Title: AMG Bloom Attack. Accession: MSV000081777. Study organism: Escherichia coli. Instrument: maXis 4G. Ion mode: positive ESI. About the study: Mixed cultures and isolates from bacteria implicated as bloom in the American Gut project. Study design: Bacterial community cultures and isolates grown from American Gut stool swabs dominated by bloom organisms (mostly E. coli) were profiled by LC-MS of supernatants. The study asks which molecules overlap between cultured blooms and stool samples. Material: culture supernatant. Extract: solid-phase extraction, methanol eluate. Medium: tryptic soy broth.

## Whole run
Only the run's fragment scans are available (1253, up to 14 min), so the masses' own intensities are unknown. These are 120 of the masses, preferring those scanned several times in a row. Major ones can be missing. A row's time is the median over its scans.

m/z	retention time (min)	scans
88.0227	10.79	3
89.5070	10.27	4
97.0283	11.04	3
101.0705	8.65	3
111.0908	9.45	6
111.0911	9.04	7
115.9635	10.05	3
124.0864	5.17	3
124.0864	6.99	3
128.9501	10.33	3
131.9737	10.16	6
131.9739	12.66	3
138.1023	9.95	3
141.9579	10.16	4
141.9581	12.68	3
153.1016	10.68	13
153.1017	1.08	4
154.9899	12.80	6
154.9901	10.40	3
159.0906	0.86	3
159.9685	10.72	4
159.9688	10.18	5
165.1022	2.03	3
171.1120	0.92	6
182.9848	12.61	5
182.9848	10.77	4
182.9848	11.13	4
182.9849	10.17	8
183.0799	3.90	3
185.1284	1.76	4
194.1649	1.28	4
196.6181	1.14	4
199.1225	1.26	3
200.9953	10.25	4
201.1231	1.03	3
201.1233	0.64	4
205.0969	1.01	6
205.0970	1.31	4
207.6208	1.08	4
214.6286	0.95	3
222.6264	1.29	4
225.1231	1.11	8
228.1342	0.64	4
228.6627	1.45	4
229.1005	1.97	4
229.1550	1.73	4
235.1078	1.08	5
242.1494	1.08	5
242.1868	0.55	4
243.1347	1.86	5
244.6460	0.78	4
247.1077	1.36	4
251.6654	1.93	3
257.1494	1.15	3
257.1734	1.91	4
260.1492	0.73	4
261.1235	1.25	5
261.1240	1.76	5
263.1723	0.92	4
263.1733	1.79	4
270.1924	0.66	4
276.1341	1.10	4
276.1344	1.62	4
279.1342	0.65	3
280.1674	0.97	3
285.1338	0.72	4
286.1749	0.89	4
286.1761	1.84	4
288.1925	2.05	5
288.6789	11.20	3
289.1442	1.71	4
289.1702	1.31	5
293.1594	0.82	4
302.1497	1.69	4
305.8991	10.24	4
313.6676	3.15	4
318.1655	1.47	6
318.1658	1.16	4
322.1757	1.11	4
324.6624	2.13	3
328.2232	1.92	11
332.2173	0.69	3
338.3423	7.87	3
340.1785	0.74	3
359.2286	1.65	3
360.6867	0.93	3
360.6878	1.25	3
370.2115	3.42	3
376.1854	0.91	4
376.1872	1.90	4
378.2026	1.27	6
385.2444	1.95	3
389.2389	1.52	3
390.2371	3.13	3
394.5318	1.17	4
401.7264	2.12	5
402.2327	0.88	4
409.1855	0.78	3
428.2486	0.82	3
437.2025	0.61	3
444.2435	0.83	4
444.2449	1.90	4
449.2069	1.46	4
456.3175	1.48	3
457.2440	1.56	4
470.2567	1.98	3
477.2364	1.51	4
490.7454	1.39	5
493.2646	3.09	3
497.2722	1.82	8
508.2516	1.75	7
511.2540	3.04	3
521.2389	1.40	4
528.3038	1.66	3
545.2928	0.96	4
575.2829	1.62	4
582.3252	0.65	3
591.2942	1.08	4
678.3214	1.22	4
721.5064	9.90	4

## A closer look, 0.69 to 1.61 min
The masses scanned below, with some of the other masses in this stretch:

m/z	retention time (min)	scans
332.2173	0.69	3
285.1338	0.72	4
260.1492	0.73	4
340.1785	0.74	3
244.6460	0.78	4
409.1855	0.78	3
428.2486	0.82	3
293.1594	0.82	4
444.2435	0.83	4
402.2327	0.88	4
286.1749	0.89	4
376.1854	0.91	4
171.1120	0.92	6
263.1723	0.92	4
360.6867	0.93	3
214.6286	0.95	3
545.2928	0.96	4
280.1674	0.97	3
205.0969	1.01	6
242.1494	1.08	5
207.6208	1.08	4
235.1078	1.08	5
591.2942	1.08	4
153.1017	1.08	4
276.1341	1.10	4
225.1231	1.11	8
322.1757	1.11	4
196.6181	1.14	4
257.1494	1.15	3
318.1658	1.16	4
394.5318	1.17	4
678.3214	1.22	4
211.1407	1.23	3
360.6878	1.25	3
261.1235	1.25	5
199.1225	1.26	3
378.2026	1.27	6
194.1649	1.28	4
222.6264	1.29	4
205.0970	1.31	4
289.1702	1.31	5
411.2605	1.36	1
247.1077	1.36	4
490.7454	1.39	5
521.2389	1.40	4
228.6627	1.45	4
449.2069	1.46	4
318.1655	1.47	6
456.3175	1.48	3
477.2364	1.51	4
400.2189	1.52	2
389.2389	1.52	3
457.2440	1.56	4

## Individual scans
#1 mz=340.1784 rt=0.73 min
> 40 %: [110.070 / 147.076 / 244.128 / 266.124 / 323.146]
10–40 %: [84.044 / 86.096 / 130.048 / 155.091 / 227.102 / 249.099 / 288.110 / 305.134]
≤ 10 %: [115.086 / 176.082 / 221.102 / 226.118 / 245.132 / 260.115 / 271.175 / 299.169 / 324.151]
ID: Best ion formula, uncertain: C18H22N5O2+. A better scan would help confirm this. Some main peaks are unassigned, so the spectrum may be mixed.

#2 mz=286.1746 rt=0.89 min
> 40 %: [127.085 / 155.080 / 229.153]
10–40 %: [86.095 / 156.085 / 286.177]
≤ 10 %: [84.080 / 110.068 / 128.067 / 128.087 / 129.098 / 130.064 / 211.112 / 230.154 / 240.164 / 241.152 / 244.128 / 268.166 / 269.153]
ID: C13H24N3O4+; most likely C13H23N3O4 as [M+H]+. No structure assigned.
Fragment ions:
- 84.080: C5H10N+
- 86.095: C5H12N+
- 127.085: C6H11N2O+
- 130.064: C9H8N+
- 155.080: C7H11N2O2+
- 229.153: C11H21N2O3+
- 241.152: C12H21N2O3+
- 244.128: C10H18N3O4+
- 268.166: C13H22N3O3+
- 286.177: C13H24N3O4+ (precursor)
Candidates for C13H23N3O4 [M+H]+, with the chance of each:
- Gly-Pro-Leu, CC(C)CC(NC(=O)C1CCCN1C(=O)CN)C(=O)O, p=22%
- Gly-Pro-Ile, CCC(C)C(NC(=O)C1CCCN1C(=O)CN)C(=O)O, p=19%
- something else, p=59%

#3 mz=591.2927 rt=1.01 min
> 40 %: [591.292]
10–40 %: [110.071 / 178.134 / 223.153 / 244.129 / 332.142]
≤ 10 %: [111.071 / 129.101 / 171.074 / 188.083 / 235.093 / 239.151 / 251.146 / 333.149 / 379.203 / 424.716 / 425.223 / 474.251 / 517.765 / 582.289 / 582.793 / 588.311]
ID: No annotation.

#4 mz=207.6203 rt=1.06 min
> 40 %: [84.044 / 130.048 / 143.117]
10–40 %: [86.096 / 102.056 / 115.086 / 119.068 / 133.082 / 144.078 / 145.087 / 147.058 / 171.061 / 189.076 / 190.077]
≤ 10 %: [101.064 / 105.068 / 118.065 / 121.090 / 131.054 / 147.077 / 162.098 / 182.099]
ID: Unassigned.

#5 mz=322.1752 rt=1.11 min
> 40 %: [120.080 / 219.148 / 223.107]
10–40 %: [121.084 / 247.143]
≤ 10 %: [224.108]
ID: [M+H]+ of C16H23N3O4; probably Val-Phe-Gly, CC(C)C(N)C(=O)NC(Cc1ccccc1)C(=O)NCC(=O)O or a near isomer. Class: Polypeptides.
Fragment ions:
- 120.080: C8H10N+
- 219.148: C13H19N2O+
- 223.107: C11H15N2O3+
- 247.143: C14H19N2O2+

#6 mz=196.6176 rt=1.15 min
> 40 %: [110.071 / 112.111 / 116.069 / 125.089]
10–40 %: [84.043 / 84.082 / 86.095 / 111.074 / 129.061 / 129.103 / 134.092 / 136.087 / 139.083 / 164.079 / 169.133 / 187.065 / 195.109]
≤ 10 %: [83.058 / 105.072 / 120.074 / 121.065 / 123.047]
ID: Unknown.

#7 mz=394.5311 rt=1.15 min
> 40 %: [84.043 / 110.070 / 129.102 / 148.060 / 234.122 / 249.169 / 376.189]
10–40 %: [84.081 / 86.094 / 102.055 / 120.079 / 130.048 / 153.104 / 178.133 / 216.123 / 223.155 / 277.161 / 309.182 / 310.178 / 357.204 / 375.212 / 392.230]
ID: Small ions: 102.055 C4H8NO2+, 84.081 C5H10N+. Commonly read as 84.081 (lysine or pipecolate immonium), though other structures fit.

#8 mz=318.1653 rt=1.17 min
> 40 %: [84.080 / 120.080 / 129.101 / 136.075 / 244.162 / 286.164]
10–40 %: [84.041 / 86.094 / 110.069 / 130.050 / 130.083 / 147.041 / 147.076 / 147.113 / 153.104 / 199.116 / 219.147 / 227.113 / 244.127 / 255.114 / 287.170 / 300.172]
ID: Best ion formula, uncertain: C13H24N3O6+. This spectrum alone may not be enough to confirm it.
Fragment ions:
- 84.080: C5H10N+
- 120.080: C8H10N+
- 129.101: C6H13N2O+
- 130.050: C5H8NO3+
- 136.075: C8H10NO+
- 147.076: C5H11N2O3+
- 147.113: C6H15N2O2+
- 244.127: C10H18N3O4+
Candidates for C13H23N3O6 [M+H]+, with the chance of each:
- CC(N)C(=O)NC(CCC(=O)NC(C(=O)O)C(C)C)C(=O)O (in silico), p=13%
- Ala-Glu-Val, CC(N)C(=O)NC(CCC(=O)O)C(=O)NC(C(=O)O)C(C)C, p=3%
- something else, p=84%

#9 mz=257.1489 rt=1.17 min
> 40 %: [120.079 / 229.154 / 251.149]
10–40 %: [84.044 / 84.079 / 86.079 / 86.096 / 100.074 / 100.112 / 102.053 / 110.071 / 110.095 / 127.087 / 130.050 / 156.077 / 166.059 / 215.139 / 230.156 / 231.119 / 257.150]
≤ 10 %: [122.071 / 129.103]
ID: Best ion formula, uncertain: C12H21N2O4+.
Fragment ions:
- 84.044: C4H6NO+
- 84.079: C5H10N+
- 86.096: C5H12N+
- 100.074: C5H10NO+
- 100.112: C6H14N+
- 102.053: C4H8NO2+
- 110.095: C7H12N+
- 120.079: C8H10N+
- 127.087: C6H11N2O+
- 129.103: C6H13N2O+
- 130.050: C5H8NO3+
- 215.139: C10H19N2O3+
- 229.154: C11H21N2O3+
- 257.150: C12H21N2O4+ (precursor)

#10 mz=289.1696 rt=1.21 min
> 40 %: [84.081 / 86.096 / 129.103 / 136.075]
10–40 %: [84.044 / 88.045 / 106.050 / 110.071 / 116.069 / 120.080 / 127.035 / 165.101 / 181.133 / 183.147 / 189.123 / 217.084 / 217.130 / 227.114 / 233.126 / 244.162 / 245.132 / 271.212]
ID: Small ions: 129.103 C6H13N2O+, 116.069 C5H10NO2+, 86.096 C5H12N+, 84.081 C5H10N+. Commonly read as 86.096 (leucine or isoleucine immonium), 84.081 (lysine or pipecolate immonium), though other structures fit.

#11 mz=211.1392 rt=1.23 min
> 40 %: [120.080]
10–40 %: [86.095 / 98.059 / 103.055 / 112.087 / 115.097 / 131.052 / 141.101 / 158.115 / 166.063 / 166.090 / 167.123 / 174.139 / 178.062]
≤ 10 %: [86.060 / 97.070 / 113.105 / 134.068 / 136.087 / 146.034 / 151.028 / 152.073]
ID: Small ions: 86.095 C5H12N+. Commonly read as 86.095 (leucine or isoleucine immonium), though other structures fit.

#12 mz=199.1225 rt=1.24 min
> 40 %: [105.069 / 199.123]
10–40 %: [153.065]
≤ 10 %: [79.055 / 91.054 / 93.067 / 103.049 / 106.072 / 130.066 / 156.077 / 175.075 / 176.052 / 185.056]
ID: C13H15N2+; most likely C13H14N2 as [M+H]+. No structure assigned. A better scan would help confirm this.
Fragment ions:
- 79.055: C6H7+
- 91.054: C7H7+
- 105.069: C8H9+
- 130.066: C9H8N+
- 199.123: C13H15N2+ (precursor)

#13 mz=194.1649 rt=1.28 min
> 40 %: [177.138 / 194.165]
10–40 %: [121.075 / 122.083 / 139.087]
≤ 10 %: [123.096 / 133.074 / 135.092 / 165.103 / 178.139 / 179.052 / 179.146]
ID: C11H20N3+; most likely C11H19N3 as [M+H]+. No structure assigned. A better scan would help confirm this.
Fragment ions:
- 121.075: C7H9N2+
- 135.092: C8H11N2+
- 177.138: C11H17N2+
- 194.165: C11H20N3+ (precursor)

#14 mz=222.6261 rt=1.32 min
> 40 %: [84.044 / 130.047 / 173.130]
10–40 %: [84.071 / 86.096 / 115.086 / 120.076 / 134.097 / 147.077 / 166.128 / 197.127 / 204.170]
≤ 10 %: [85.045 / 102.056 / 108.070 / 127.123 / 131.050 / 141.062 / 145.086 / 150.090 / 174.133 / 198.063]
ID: Not annotated.

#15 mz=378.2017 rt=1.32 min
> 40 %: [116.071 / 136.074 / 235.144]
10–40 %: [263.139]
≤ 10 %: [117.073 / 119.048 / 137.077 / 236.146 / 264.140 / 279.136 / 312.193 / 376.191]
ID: [M+H]+ of C19H27N3O5; probably Tyr-Val-Pro, CC(C)C(NC(=O)C(N)Cc1ccc(O)cc1)C(=O)N1CCCC1C(=O)O or a near isomer. Class: Carboxylic acids and derivatives.
Fragment ions:
- 116.071: C5H10NO2+
- 119.048: C8H7O+
- 136.074: C8H10NO+
- 235.144: C13H19N2O2+
- 263.139: C14H19N2O3+
- 312.193: C15H26N3O4+

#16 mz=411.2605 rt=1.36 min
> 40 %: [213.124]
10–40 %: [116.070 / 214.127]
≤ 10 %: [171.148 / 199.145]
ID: [M+H]+ of C20H34N4O5; probably CC(C)C(N)C(=O)NC(C(=O)N1CCCC1C(=O)N1CCCC1C(=O)O)C(C)C or a near isomer.
Fragment ions:
- 116.070: C5H10NO2+
- 171.148: C9H19N2O+
- 199.145: C10H19N2O2+
- 213.124: C10H17N2O3+

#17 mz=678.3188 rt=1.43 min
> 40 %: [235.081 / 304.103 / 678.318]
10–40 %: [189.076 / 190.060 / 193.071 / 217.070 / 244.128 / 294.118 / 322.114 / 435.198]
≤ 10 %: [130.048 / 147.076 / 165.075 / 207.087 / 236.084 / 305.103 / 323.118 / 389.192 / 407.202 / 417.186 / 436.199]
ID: Best ion formula, uncertain: C29H44N9O10+.
Fragment ions:
- 147.076: C5H11N2O3+
- 190.060: C9H8N3O2+
- 678.318: C29H44N9O10+ (precursor)

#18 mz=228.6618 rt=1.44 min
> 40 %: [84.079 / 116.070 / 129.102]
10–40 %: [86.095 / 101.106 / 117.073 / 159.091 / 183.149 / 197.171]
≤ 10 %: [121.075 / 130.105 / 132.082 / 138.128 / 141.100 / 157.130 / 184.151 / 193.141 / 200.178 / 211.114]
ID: Unassigned.

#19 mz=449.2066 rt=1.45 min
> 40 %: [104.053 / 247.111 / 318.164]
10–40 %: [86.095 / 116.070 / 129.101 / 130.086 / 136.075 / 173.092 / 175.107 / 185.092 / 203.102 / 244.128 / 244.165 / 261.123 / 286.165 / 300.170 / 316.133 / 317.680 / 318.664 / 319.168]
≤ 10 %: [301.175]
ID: C18H33N4O7S+; most likely C18H32N4O7S as [M+H]+. No structure assigned. A better scan would help confirm this.
Fragment ions:
- 86.095: C5H12N+
- 104.053: C4H10NS+
- 116.070: C5H10NO2+
- 129.101: C6H13N2O+
- 130.086: C6H12NO2+
- 136.075: C8H10NO+
- 173.092: C7H13N2O3+
- 175.107: C7H15N2O3+
- 185.092: C8H13N2O3+
- 203.102: C8H15N2O4+
- 244.128: C10H18N3O4+
- 244.165: C11H22N3O3+
- 247.111: C10H19N2O3S+
- 286.165: C14H24NO5+
- 300.170: C17H22N3O2+
- 301.175: C14H25N2O5+
- 316.133: C13H22N3O4S+
Candidates for C18H32N4O7S [M+H]+, with the chance of each:
- CSCCC(NC(=O)C(NC(=O)C(N)C(C)O)C(C)O)C(=O)N1CCCC1C(=O)O, p=38%
- something else, p=62%

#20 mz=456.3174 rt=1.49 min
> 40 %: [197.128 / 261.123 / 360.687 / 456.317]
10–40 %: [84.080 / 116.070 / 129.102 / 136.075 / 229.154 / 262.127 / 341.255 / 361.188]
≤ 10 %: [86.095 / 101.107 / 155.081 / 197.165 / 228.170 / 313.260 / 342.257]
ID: C22H42N5O5+; most likely C22H41N5O5 as [M+H]+. No structure assigned.

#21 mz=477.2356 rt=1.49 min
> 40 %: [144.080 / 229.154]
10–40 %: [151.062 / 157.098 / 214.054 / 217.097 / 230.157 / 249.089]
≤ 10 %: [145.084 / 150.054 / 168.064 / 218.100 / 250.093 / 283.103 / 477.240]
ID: C20H37N4O7S+; most likely C20H36N4O7S as [M+H]+. No structure assigned. A better scan would help confirm this.
Fragment ions:
- 144.080: C10H10N+
- 150.054: C8H8NO2+
- 151.062: C6H7N4O+
- 157.098: C7H13N2O2+
- 168.064: C8H10NO3+
- 214.054: C9H12NO3S+
- 217.097: C12H13N2O2+
- 229.154: C11H21N2O3+
- 283.103: C11H15N4O5+
- 477.240: C20H37N4O7S+ (precursor)
Candidates for C20H36N4O7S [M+H]+, with the chance of each:
- CCC(C)C(NC(=O)C1CCCN1C(=O)C(CCS(C)=O)NC(=O)C(N)C(C)O)C(=O)O (in silico), p=7%
- CC(C)CC(NC(=O)C1CCCN1C(=O)C(CCS(C)=O)NC(=O)C(N)C(C)O)C(=O)O (in silico), p=3%
- something else, p=90%

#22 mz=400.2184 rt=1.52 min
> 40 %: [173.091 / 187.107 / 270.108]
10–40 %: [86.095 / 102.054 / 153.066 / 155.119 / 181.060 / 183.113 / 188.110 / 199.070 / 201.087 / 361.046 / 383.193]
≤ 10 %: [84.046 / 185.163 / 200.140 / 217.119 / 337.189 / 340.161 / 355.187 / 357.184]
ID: C17H30N5O6+; most likely C17H29N5O6 as [M+H]+. No structure assigned.
Fragment ions:
- 86.095: C5H12N+
- 102.054: C4H8NO2+
- 153.066: C7H9N2O2+
- 155.119: C8H15N2O+
- 173.091: C7H13N2O3+
- 181.060: C8H9N2O3+
- 183.113: C9H15N2O2+
- 187.107: C8H15N2O3+
- 199.070: C8H11N2O4+
- 201.087: C8H13N2O4+
- 217.119: C9H17N2O4+
- 270.108: C11H16N3O5+
- 337.189: C16H25N4O4+
- 340.161: C14H22N5O5+
- 383.193: C17H27N4O6+

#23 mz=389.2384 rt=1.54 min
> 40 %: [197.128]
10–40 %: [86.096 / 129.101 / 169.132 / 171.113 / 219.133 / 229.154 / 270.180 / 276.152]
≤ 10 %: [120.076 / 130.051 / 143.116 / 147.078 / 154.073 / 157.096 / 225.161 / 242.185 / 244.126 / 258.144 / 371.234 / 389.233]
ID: Best ion formula, uncertain: C17H33N4O6+.
Fragment ions:
- 86.096: C5H12N+
- 120.076: C3H10N3O2+
- 129.101: C6H13N2O+
- 143.116: C7H15N2O+
- 157.096: C7H13N2O2+
- 169.132: C9H17N2O+
- 171.113: C8H15N2O2+
- 197.128: C10H17N2O2+
- 219.133: C9H19N2O4+
- 225.161: C12H21N2O2+
- 229.154: C11H21N2O3+
- 242.185: C12H24N3O2+
- 258.144: C11H20N3O4+
- 270.180: C13H24N3O3+
- 276.152: C11H22N3O5+
Candidates for C17H32N4O6 [M+H]+, with the chance of each:
- CC(C)CC(N)C(=O)NCC(=O)NC(C(=O)NC(C(=O)O)C(C)O)C(C)C (in silico), p=6%
- CC(N)C(=O)NC(C(=O)NC(C(=O)NC(C(=O)O)C(C)O)C(C)C)C(C)C, p=4%
- CCC(C)C(N)C(=O)NCC(=O)NC(C(=O)NC(C(=O)O)C(C)O)C(C)C (in silico), p=3%
- something else, p=87%

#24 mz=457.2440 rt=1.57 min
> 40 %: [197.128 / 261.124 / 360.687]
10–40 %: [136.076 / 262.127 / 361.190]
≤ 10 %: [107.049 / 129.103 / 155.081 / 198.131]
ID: [M+H]+ of C24H32N4O5; a weak lead is Mabetailiamide, CC(C)C1NC(=O)C2CCCN2C(=O)C(Cc2ccc(O)cc2)NC(=O)C2CCCN2C1=O or something close to it.
Fragment ions:
- 107.049: C7H7O+
- 129.103: C6H13N2O+
- 136.076: C8H10NO+
- 155.081: C7H11N2O2+
- 197.128: C10H17N2O2+
- 261.124: C14H17N2O3+

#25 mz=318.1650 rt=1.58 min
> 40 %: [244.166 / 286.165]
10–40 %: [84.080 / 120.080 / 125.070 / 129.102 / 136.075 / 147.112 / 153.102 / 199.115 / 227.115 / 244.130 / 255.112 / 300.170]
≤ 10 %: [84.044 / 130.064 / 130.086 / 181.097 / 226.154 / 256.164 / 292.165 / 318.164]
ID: Losses from the precursor: C2H2O3 to 244.166. Small ions: 84.080 C5H10N+. Commonly read as 84.080 (lysine or pipecolate immonium), though other structures fit.

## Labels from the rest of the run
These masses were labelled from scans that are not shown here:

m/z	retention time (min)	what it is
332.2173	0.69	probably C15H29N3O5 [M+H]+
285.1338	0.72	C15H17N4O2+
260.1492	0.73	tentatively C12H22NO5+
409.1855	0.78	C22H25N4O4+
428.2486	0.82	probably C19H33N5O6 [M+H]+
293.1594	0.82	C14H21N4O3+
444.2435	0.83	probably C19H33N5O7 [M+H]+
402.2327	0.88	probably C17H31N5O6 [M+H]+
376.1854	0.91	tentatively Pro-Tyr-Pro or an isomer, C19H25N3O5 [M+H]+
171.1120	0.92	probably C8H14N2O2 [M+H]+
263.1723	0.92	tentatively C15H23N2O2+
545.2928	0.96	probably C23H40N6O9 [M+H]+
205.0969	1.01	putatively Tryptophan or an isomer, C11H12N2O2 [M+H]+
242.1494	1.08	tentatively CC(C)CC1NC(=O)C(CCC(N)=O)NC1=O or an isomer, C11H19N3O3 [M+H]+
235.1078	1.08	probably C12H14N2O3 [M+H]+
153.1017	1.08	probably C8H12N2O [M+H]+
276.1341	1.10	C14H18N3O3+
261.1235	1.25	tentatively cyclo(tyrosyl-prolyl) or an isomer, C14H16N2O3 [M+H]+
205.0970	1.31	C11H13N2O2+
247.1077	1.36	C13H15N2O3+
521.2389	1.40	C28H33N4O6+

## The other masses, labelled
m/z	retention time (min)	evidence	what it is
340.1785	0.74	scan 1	tentatively C18H22N5O2+ (the spectrum may be mixed)
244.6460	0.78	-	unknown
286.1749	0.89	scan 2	probably C13H23N3O4 [M+H]+
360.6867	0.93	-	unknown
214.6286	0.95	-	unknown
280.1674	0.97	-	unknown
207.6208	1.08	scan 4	unknown
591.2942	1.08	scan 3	unknown
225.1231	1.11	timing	probably [M+H-NH3]+ of the molecule that gives 242.1494 (tentatively CC(C)CC1NC(=O)C(CCC(N)=O)NC1=O or an isomer)
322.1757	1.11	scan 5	likely Val-Phe-Gly or an isomer, C16H23N3O4 [M+H]+
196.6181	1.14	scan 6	unknown
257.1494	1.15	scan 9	tentatively C12H21N2O4+
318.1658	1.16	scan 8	tentatively C13H24N3O6+
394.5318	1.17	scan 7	unknown
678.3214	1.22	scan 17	tentatively C29H44N9O10+
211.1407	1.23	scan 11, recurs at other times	unknown (perhaps background, or a peak's tail)
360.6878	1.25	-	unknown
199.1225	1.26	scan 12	probably C13H14N2 [M+H]+
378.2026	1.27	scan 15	likely Tyr-Val-Pro or an isomer, C19H27N3O5 [M+H]+
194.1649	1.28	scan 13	probably C11H19N3 [M+H]+
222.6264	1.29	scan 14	unknown
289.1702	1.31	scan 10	unknown
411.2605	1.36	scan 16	likely CC(C)C(N)C(=O)NC(C(=O)N1CCCC1C(=O)N1CCCC1C(=O)O)C(C)C or an isomer, C20H34N4O5 [M+H]+
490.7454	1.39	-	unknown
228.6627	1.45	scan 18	unknown
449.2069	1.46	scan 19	probably C18H32N4O7S [M+H]+
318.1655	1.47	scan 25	unknown
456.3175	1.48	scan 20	probably C22H41N5O5 [M+H]+
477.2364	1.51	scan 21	probably C20H36N4O7S [M+H]+
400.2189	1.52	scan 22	probably C17H29N5O6 [M+H]+
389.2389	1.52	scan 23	tentatively C17H33N4O6+
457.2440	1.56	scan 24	tentatively Mabetailiamide or an isomer, C24H32N4O5 [M+H]+

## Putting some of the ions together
- At 1.08 min, 2 masses probably come from one molecule, tentatively CC(C)CC1NC(=O)C(CCC(N)=O)NC1=O or an isomer (C11H19N3O3): 242.1494 [M+H]+ and 225.1231 [M+H-NH3]+.